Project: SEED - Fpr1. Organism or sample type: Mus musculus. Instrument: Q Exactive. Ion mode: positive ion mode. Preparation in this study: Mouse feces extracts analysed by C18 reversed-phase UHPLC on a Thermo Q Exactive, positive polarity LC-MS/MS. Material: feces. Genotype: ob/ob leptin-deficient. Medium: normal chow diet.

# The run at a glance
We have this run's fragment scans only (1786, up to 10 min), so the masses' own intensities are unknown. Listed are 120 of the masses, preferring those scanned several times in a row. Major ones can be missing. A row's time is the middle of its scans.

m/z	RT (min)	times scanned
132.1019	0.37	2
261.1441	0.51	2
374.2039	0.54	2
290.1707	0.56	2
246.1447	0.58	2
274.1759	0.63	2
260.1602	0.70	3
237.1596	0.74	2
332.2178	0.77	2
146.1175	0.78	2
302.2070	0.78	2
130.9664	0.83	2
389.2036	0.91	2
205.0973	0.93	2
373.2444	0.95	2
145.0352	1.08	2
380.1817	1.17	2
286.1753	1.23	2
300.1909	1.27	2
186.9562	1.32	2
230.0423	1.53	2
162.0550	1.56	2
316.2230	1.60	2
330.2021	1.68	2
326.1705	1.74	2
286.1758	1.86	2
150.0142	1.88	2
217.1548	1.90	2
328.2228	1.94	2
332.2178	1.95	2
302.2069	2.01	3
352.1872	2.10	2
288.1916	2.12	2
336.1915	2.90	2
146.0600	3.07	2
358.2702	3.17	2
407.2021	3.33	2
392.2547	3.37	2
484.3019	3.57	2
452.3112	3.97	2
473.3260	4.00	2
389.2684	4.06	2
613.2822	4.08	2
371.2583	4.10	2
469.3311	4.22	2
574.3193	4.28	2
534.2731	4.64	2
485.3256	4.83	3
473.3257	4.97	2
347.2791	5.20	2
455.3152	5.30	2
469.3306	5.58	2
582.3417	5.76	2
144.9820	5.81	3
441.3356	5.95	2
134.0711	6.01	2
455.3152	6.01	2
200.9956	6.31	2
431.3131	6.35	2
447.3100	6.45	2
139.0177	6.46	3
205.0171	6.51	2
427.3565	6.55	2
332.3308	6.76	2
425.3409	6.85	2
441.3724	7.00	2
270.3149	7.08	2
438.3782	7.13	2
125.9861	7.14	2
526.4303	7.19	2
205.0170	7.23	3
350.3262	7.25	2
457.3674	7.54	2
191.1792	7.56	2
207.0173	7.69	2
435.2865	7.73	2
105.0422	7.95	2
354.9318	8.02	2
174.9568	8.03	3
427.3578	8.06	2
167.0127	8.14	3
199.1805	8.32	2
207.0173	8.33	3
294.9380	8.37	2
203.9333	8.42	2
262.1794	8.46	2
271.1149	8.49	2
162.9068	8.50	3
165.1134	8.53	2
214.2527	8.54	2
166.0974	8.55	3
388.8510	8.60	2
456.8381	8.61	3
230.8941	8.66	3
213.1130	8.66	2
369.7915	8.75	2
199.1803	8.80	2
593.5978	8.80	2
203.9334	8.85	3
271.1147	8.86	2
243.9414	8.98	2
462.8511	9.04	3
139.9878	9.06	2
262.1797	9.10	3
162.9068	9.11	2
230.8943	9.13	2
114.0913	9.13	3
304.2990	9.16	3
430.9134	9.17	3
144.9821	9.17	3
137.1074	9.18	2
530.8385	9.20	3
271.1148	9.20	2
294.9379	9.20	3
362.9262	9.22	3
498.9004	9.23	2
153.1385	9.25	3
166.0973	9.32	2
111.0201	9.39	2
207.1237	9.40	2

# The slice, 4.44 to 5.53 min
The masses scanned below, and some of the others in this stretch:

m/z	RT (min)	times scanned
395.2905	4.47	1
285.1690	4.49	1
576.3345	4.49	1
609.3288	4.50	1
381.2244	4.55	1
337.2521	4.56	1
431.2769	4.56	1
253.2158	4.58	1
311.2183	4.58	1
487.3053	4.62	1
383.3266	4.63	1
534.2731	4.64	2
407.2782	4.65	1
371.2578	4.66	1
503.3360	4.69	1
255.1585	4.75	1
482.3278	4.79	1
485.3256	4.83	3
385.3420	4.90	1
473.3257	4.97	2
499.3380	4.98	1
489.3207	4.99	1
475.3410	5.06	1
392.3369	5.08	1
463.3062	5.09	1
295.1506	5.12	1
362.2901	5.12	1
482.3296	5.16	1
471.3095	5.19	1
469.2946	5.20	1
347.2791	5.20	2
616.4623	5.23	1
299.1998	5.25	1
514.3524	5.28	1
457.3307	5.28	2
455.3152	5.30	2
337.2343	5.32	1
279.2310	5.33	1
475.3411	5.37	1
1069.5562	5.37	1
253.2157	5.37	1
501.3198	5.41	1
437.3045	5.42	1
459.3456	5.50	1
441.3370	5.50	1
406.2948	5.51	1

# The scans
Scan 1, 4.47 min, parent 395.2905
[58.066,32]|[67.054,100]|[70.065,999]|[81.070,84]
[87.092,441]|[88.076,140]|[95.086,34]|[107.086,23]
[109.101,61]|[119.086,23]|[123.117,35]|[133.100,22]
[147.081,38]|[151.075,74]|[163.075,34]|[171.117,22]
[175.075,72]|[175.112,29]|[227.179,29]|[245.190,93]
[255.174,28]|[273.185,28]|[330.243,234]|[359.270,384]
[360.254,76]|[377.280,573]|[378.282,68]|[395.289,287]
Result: Ion C22H39N2O4+, likely [M+H]+ of C22H38N2O4; structure open.
Assigned peaks: 67.054 C5H7+ | 70.065 C4H8N+ | 81.070 C6H9+ | 87.092 C4H11N2+ | 88.076 C4H10NO+ | 109.101 C8H13+ | 151.075 C9H11O2+ | 175.075 C11H11O2+ | 245.190 C17H25O+ | 330.243 C21H32NO2+ | 359.270 C22H35N2O2+ | 360.254 C22H34NO3+ | 377.280 C22H37N2O3+ | 395.289 precursor

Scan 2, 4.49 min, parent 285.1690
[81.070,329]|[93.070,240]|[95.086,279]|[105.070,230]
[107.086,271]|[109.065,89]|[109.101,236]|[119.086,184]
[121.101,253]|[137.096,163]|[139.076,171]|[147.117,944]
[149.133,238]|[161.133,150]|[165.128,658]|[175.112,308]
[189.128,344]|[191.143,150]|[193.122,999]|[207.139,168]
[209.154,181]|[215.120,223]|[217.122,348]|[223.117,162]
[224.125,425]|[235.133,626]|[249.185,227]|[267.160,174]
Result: Ion formula C15H25O5+; adduct and structure open.
Assigned peaks: 81.070 C6H9+ | 93.070 C7H9+ | 95.086 C7H11+ | 105.070 C8H9+ | 107.086 C8H11+ | 109.065 C7H9O+ | 109.101 C8H13+ | 119.086 C9H11+ | 121.101 C9H13+ | 137.096 C9H13O+ | 139.076 C8H11O2+ | 147.117 C11H15+ | 149.133 C11H17+ | 161.133 C12H17+ | 165.128 C11H17O+ | 175.112 C12H15O+ | 189.128 C13H17O+ | 191.143 C13H19O+ | 193.122 C12H17O2+ | 207.139 C13H19O2+ | 209.154 C13H21O2+ | 217.122 C14H17O2+ | 235.133 C14H19O3+ | 267.160 C15H23O4+

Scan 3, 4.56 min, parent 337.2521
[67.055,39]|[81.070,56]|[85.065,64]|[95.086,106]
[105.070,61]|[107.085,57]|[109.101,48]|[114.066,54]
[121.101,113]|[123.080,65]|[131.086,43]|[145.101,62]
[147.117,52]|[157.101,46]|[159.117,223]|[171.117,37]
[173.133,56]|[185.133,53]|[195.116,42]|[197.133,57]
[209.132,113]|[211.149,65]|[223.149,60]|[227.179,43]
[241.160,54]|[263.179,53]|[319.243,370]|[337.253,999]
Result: Ion formula C24H33O+; adduct and structure open.
Assigned peaks: 67.055 C5H7+ | 81.070 C6H9+ | 85.065 C5H9O+ | 95.086 C7H11+ | 105.070 C8H9+ | 107.085 C8H11+ | 109.101 C8H13+ | 121.101 C9H13+ | 123.080 C8H11O+ | 131.086 C10H11+ | 145.101 C11H13+ | 147.117 C11H15+ | 157.101 C12H13+ | 159.117 C12H15+ | 171.117 C13H15+ | 173.133 C13H17+ | 185.133 C14H17+ | 195.116 C15H15+ | 197.133 C15H17+ | 209.132 C16H17+ | 211.149 C16H19+ | 223.149 C17H19+ | 227.179 C17H23+ | 263.179 C20H23+ | 319.243 C24H31+ | 337.253 precursor

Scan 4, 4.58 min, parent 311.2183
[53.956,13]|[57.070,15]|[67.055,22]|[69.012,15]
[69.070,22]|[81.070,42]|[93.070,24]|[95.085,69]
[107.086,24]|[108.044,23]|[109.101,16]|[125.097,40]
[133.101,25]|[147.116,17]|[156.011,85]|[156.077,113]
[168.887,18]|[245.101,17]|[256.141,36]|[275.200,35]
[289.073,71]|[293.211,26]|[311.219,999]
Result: Ion formula C16H32NaO4+; adduct and structure open. This ion alone may not settle the call.

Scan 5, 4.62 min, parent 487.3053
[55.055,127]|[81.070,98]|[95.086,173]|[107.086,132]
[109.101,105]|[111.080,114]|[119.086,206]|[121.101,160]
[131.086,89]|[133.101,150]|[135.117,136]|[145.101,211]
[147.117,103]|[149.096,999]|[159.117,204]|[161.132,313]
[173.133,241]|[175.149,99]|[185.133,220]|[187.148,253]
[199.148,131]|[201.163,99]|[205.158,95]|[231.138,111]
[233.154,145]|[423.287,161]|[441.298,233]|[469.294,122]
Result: Ion formula C29H43O6+; adduct and structure open.
Assigned peaks: 55.055 C4H7+ | 81.070 C6H9+ | 95.086 C7H11+ | 107.086 C8H11+ | 109.101 C8H13+ | 111.080 C7H11O+ | 119.086 C9H11+ | 121.101 C9H13+ | 131.086 C10H11+ | 133.101 C10H13+ | 135.117 C10H15+ | 145.101 C11H13+ | 147.117 C11H15+ | 149.096 C10H13O+ | 159.117 C12H15+ | 161.132 C12H17+ | 173.133 C13H17+ | 175.149 C13H19+ | 185.133 C14H17+ | 187.148 C14H19+ | 199.148 C15H19+ | 201.163 C15H21+ | 205.158 C14H21O+ | 231.138 C15H19O2+ | 233.154 C15H21O2+ | 441.298 C28H41O4+ | 469.294 C29H41O5+

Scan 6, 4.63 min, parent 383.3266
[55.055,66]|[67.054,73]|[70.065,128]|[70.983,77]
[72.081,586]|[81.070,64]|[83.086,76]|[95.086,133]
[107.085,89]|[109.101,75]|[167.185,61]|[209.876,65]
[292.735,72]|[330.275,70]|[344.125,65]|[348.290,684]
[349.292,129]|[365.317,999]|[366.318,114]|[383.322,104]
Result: Ion C22H43N2O3+, likely [M+H]+ of C22H42N2O3; structure open.
Assigned peaks: 55.055 C4H7+ | 67.054 C5H7+ | 70.065 C4H8N+ | 72.081 C4H10N+ | 81.070 C6H9+ | 83.086 C6H11+ | 95.086 C7H11+ | 107.085 C8H11+ | 109.101 C8H13+ | 348.290 C22H38NO2+ | 365.317 C22H41N2O2+ | 383.322 precursor

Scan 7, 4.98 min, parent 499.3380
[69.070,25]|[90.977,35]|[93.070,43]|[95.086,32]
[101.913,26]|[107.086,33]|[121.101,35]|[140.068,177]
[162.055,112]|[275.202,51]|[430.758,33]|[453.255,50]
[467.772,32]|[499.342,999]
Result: Low-mass fragments fit 121.101 C9H13+, 107.086 C8H11+, 95.086 C7H11+, 93.070 C7H9+, 69.070 C5H9+.

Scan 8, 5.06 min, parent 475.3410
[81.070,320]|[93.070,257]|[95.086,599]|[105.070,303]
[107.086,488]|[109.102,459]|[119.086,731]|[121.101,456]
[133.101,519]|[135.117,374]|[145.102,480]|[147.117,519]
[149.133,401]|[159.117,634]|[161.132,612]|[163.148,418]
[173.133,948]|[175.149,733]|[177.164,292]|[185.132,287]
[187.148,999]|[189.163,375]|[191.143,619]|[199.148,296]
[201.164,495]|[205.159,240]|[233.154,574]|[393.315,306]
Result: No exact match. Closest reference: ilexgeninA, CC1CCC2(C(=O)O)CCC3(C)C(=CCC4C5(C)CCC(O)C(C)(C(=O)O)C5CCC43C)C2C1(C)O ([M+H]+ 503.3367), shifted by -27.9949 (-CO). That gives C29H46O5 ([M+H]+). The link is tentative.
Assigned peaks: 81.070 C6H9+ | 93.070 C7H9+ | 95.086 C7H11+ | 105.070 C8H9+ | 107.086 C8H11+ | 109.102 C8H13+ | 119.086 C9H11+ | 121.101 C9H13+ | 133.101 C10H13+ | 135.117 C10H15+ | 145.102 C11H13+ | 147.117 C11H15+ | 149.133 C11H17+ | 159.117 C12H15+ | 161.132 C12H17+ | 163.148 C12H19+ | 173.133 C13H17+ | 175.149 C13H19+ | 177.164 C13H21+ | 185.132 C14H17+ | 187.148 C14H19+ | 189.163 C14H21+ | 191.143 C13H19O+ | 199.148 C15H19+ | 201.164 C15H21+ | 393.315 C28H41O+

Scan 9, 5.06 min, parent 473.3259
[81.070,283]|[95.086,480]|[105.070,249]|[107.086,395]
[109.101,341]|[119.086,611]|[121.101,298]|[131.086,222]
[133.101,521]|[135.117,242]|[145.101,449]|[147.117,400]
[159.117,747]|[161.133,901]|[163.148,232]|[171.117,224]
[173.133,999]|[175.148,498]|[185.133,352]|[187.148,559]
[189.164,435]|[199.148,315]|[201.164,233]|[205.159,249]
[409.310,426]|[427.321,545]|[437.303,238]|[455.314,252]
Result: Ion C29H45O5+, likely [M+H]+ of C29H44O5; structure open.
Assigned peaks: 81.070 C6H9+ | 95.086 C7H11+ | 105.070 C8H9+ | 107.086 C8H11+ | 109.101 C8H13+ | 119.086 C9H11+ | 121.101 C9H13+ | 131.086 C10H11+ | 133.101 C10H13+ | 135.117 C10H15+ | 145.101 C11H13+ | 147.117 C11H15+ | 159.117 C12H15+ | 161.133 C12H17+ | 163.148 C12H19+ | 171.117 C13H15+ | 173.133 C13H17+ | 175.148 C13H19+ | 185.133 C14H17+ | 187.148 C14H19+ | 189.164 C14H21+ | 199.148 C15H19+ | 201.164 C15H21+ | 205.159 C14H21O+ | 409.310 C28H41O2+ | 427.321 C28H43O3+ | 437.303 C29H41O3+ | 455.314 C29H43O4+

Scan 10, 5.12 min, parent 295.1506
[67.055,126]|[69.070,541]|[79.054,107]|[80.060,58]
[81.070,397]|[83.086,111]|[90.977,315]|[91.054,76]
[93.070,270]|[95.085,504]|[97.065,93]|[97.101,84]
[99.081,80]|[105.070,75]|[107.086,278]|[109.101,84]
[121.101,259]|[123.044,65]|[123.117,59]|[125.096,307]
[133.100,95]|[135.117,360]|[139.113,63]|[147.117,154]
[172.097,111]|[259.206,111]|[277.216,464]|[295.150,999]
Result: Tentative composition C14H24NaO5+.
Assigned peaks: 67.055 C5H7+ | 69.070 C5H9+ | 79.054 C6H7+ | 81.070 C6H9+ | 83.086 C6H11+ | 91.054 C7H7+ | 93.070 C7H9+ | 95.085 C7H11+ | 97.065 C6H9O+ | 97.101 C7H13+ | 99.081 C6H11O+ | 105.070 C8H9+ | 107.086 C8H11+ | 109.101 C8H13+ | 121.101 C9H13+ | 123.044 C7H7O2+ | 123.117 C9H15+ | 125.096 C8H13O+ | 135.117 C10H15+ | 147.117 C11H15+ | 295.150 precursor

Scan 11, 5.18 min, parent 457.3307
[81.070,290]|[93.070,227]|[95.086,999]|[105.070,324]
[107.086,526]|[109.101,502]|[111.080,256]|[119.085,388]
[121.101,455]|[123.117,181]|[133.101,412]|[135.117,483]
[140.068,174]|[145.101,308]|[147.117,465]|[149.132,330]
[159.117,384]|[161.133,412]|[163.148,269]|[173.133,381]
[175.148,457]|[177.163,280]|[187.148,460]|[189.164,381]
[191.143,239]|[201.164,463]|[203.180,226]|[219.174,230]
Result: Ion formula C29H45O4+; adduct and structure open.
Assigned peaks: 81.070 C6H9+ | 93.070 C7H9+ | 95.086 C7H11+ | 105.070 C8H9+ | 107.086 C8H11+ | 109.101 C8H13+ | 111.080 C7H11O+ | 119.085 C9H11+ | 121.101 C9H13+ | 123.117 C9H15+ | 133.101 C10H13+ | 135.117 C10H15+ | 145.101 C11H13+ | 147.117 C11H15+ | 149.132 C11H17+ | 159.117 C12H15+ | 161.133 C12H17+ | 163.148 C12H19+ | 173.133 C13H17+ | 175.148 C13H19+ | 177.163 C13H21+ | 187.148 C14H19+ | 189.164 C14H21+ | 191.143 C13H19O+ | 201.164 C15H21+ | 203.180 C15H23+ | 219.174 C15H23O+

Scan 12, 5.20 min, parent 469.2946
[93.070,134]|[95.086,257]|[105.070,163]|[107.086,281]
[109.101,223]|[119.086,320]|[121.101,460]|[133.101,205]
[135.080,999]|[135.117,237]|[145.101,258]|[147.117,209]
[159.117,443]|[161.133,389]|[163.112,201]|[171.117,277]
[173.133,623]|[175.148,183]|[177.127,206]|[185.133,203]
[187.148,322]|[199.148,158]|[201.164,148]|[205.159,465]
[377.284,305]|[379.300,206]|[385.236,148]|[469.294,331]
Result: Ion formula C29H41O5+; adduct and structure open.
Assigned peaks: 93.070 C7H9+ | 95.086 C7H11+ | 105.070 C8H9+ | 107.086 C8H11+ | 109.101 C8H13+ | 119.086 C9H11+ | 121.101 C9H13+ | 133.101 C10H13+ | 135.080 C9H11O+ | 135.117 C10H15+ | 145.101 C11H13+ | 147.117 C11H15+ | 159.117 C12H15+ | 161.133 C12H17+ | 163.112 C11H15O+ | 171.117 C13H15+ | 173.133 C13H17+ | 175.148 C13H19+ | 177.127 C12H17O+ | 185.133 C14H17+ | 187.148 C14H19+ | 199.148 C15H19+ | 201.164 C15H21+ | 205.159 C14H21O+ | 377.284 C27H37O+ | 379.300 C27H39O+ | 385.236 C24H33O4+ | 469.294 precursor

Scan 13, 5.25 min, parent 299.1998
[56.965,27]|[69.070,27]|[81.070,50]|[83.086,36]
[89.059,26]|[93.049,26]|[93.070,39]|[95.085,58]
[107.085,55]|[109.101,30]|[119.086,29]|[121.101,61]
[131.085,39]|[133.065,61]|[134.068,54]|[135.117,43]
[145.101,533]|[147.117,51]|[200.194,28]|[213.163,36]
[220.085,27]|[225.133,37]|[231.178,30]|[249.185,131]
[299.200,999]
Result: Ion formula C20H27O2+; adduct and structure open.
Assigned peaks: 69.070 C5H9+ | 81.070 C6H9+ | 83.086 C6H11+ | 93.070 C7H9+ | 95.085 C7H11+ | 107.085 C8H11+ | 109.101 C8H13+ | 119.086 C9H11+ | 121.101 C9H13+ | 131.085 C10H11+ | 133.065 C9H9O+ | 135.117 C10H15+ | 145.101 C11H13+ | 147.117 C11H15+ | 213.163 C16H21+ | 249.185 C16H25O2+ | 299.200 precursor

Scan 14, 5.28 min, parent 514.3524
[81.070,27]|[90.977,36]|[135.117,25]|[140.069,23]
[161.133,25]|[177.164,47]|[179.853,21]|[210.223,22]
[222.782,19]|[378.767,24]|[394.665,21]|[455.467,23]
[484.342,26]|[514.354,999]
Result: Tentative composition C31H48NO5+.

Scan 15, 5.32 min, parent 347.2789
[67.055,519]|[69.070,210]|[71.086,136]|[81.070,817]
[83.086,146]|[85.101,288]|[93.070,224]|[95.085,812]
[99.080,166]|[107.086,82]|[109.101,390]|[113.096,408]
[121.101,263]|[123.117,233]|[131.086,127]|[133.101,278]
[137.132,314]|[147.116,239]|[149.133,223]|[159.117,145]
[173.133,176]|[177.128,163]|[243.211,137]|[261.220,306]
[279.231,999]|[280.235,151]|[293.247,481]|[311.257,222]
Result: Ion C19H39O5+, likely [M+H]+ of C19H38O5; structure open.
Assigned peaks: 67.055 C5H7+ | 69.070 C5H9+ | 71.086 C5H11+ | 81.070 C6H9+ | 83.086 C6H11+ | 85.101 C6H13+ | 93.070 C7H9+ | 95.085 C7H11+ | 99.080 C6H11O+ | 107.086 C8H11+ | 109.101 C8H13+ | 113.096 C7H13O+ | 121.101 C9H13+ | 123.117 C9H15+ | 131.086 C10H11+ | 133.101 C10H13+ | 137.132 C10H17+ | 147.116 C11H15+ | 149.133 C11H17+ | 159.117 C12H15+ | 173.133 C13H17+ | 177.128 C12H17O+ | 243.211 C18H27+ | 279.231 C18H31O2+ | 293.247 C19H33O2+ | 311.257 C19H35O3+

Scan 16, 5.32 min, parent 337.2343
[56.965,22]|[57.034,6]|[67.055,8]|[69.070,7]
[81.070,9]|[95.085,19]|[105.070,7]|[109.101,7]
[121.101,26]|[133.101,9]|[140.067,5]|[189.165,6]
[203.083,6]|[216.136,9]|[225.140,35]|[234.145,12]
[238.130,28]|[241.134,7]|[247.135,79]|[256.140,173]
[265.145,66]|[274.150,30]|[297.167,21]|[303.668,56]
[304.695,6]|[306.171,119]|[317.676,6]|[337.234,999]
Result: Tentative composition C18H34NaO4+. The call may need more than this one scan.

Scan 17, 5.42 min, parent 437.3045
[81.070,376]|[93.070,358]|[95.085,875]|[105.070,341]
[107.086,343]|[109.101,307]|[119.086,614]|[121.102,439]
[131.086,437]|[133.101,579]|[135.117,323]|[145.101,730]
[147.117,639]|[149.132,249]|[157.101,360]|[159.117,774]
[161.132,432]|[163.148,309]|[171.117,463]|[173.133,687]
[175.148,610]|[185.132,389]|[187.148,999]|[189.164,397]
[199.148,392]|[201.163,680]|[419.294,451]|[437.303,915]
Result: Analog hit: enoxolone | CC1(C(=O)O)CCC2(C)CCC3(C)C(=CC(=O)C4C5(C)CCC(O)C(C)(C)C5CCC43C)C2C1 | [M+H-H2O]+ | delta -16.0313 | -CH4. That gives C29H41O3+. The formula is firmer than the structure.
Assigned peaks: 81.070 C6H9+ | 93.070 C7H9+ | 95.085 C7H11+ | 105.070 C8H9+ | 107.086 C8H11+ | 109.101 C8H13+ | 119.086 C9H11+ | 121.102 C9H13+ | 131.086 C10H11+ | 133.101 C10H13+ | 135.117 C10H15+ | 145.101 C11H13+ | 147.117 C11H15+ | 149.132 C11H17+ | 157.101 C12H13+ | 159.117 C12H15+ | 161.132 C12H17+ | 163.148 C12H19+ | 171.117 C13H15+ | 173.133 C13H17+ | 175.148 C13H19+ | 185.132 C14H17+ | 187.148 C14H19+ | 189.164 C14H21+ | 199.148 C15H19+ | 201.163 C15H21+ | 419.294 C29H39O2+ | 437.303 precursor

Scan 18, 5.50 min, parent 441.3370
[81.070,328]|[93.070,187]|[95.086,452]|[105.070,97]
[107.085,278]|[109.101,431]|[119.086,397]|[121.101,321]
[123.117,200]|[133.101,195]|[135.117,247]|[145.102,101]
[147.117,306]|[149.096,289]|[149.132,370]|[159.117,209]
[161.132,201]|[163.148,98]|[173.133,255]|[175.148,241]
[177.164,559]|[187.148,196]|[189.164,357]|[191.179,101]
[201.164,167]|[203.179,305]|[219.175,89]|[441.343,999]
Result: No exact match. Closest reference: Obeticholic acid, CCC1C(O)C2C3CCC(C(C)CCC(=O)O)C3(C)CCC2C2(C)CCC(O)CC12 ([M+H-2H2O]+ 385.3101), shifted by +56.0262 (+C3H4O). That gives C29H45O3+. The formula is firmer than the structure.
Assigned peaks: 81.070 C6H9+ | 93.070 C7H9+ | 95.086 C7H11+ | 105.070 C8H9+ | 107.085 C8H11+ | 109.101 C8H13+ | 119.086 C9H11+ | 121.101 C9H13+ | 123.117 C9H15+ | 133.101 C10H13+ | 135.117 C10H15+ | 145.102 C11H13+ | 147.117 C11H15+ | 149.096 C10H13O+ | 149.132 C11H17+ | 159.117 C12H15+ | 161.132 C12H17+ | 163.148 C12H19+ | 173.133 C13H17+ | 175.148 C13H19+ | 177.164 C13H21+ | 187.148 C14H19+ | 189.164 C14H21+ | 191.179 C14H23+ | 201.164 C15H21+ | 203.179 C15H23+ | 219.175 C15H23O+

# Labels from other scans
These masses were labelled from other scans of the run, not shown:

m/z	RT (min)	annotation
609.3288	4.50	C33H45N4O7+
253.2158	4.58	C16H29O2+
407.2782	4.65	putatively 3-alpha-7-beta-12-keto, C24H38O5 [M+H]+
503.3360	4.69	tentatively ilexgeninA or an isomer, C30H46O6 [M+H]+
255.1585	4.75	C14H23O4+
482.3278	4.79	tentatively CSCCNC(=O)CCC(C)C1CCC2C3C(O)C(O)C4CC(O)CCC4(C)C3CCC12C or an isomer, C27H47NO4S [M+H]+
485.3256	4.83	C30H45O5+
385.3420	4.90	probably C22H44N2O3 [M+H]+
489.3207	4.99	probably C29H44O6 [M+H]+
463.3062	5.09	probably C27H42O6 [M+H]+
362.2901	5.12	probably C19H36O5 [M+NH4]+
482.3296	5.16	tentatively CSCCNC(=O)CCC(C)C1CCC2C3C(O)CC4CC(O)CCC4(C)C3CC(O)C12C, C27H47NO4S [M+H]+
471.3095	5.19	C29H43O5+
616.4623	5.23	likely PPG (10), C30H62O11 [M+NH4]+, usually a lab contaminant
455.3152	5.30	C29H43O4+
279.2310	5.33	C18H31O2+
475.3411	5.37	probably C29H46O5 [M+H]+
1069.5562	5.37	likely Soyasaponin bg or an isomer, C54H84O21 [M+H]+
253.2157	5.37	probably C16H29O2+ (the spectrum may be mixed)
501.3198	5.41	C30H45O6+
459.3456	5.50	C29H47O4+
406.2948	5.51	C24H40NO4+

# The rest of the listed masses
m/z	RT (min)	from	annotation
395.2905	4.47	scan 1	probably C22H38N2O4 [M+H]+
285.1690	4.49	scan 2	C15H25O5+
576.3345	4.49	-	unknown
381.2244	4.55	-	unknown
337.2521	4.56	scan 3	C24H33O+
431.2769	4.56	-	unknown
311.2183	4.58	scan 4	probably C16H32NaO4+
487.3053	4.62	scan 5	C29H43O6+
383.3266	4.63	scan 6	probably C22H42N2O3 [M+H]+
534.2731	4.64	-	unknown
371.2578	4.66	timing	probably [M+H-2H2O]+ of the molecule that gives 407.2782 (putatively 3-alpha-7-beta-12-keto)
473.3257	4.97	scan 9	probably C29H44O5 [M+H]+
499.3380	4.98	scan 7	unknown
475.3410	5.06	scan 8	probably C29H46O5 [M+H]+
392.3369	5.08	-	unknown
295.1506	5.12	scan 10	tentatively C14H24NaO5+
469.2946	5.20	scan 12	C29H41O5+
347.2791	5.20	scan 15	probably C19H38O5 [M+H]+
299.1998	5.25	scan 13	C20H27O2+
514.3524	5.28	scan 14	tentatively C31H48NO5+
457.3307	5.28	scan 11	C29H45O4+
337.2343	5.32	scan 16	tentatively C18H34NaO4+
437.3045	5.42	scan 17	C29H41O3+
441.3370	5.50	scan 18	C29H45O3+

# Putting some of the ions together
- At 4.65 min, 2 masses probably come from one molecule, putatively 3-alpha-7-beta-12-keto (C24H38O5): 407.2782 [M+H]+ and 371.2578 [M+H-2H2O]+.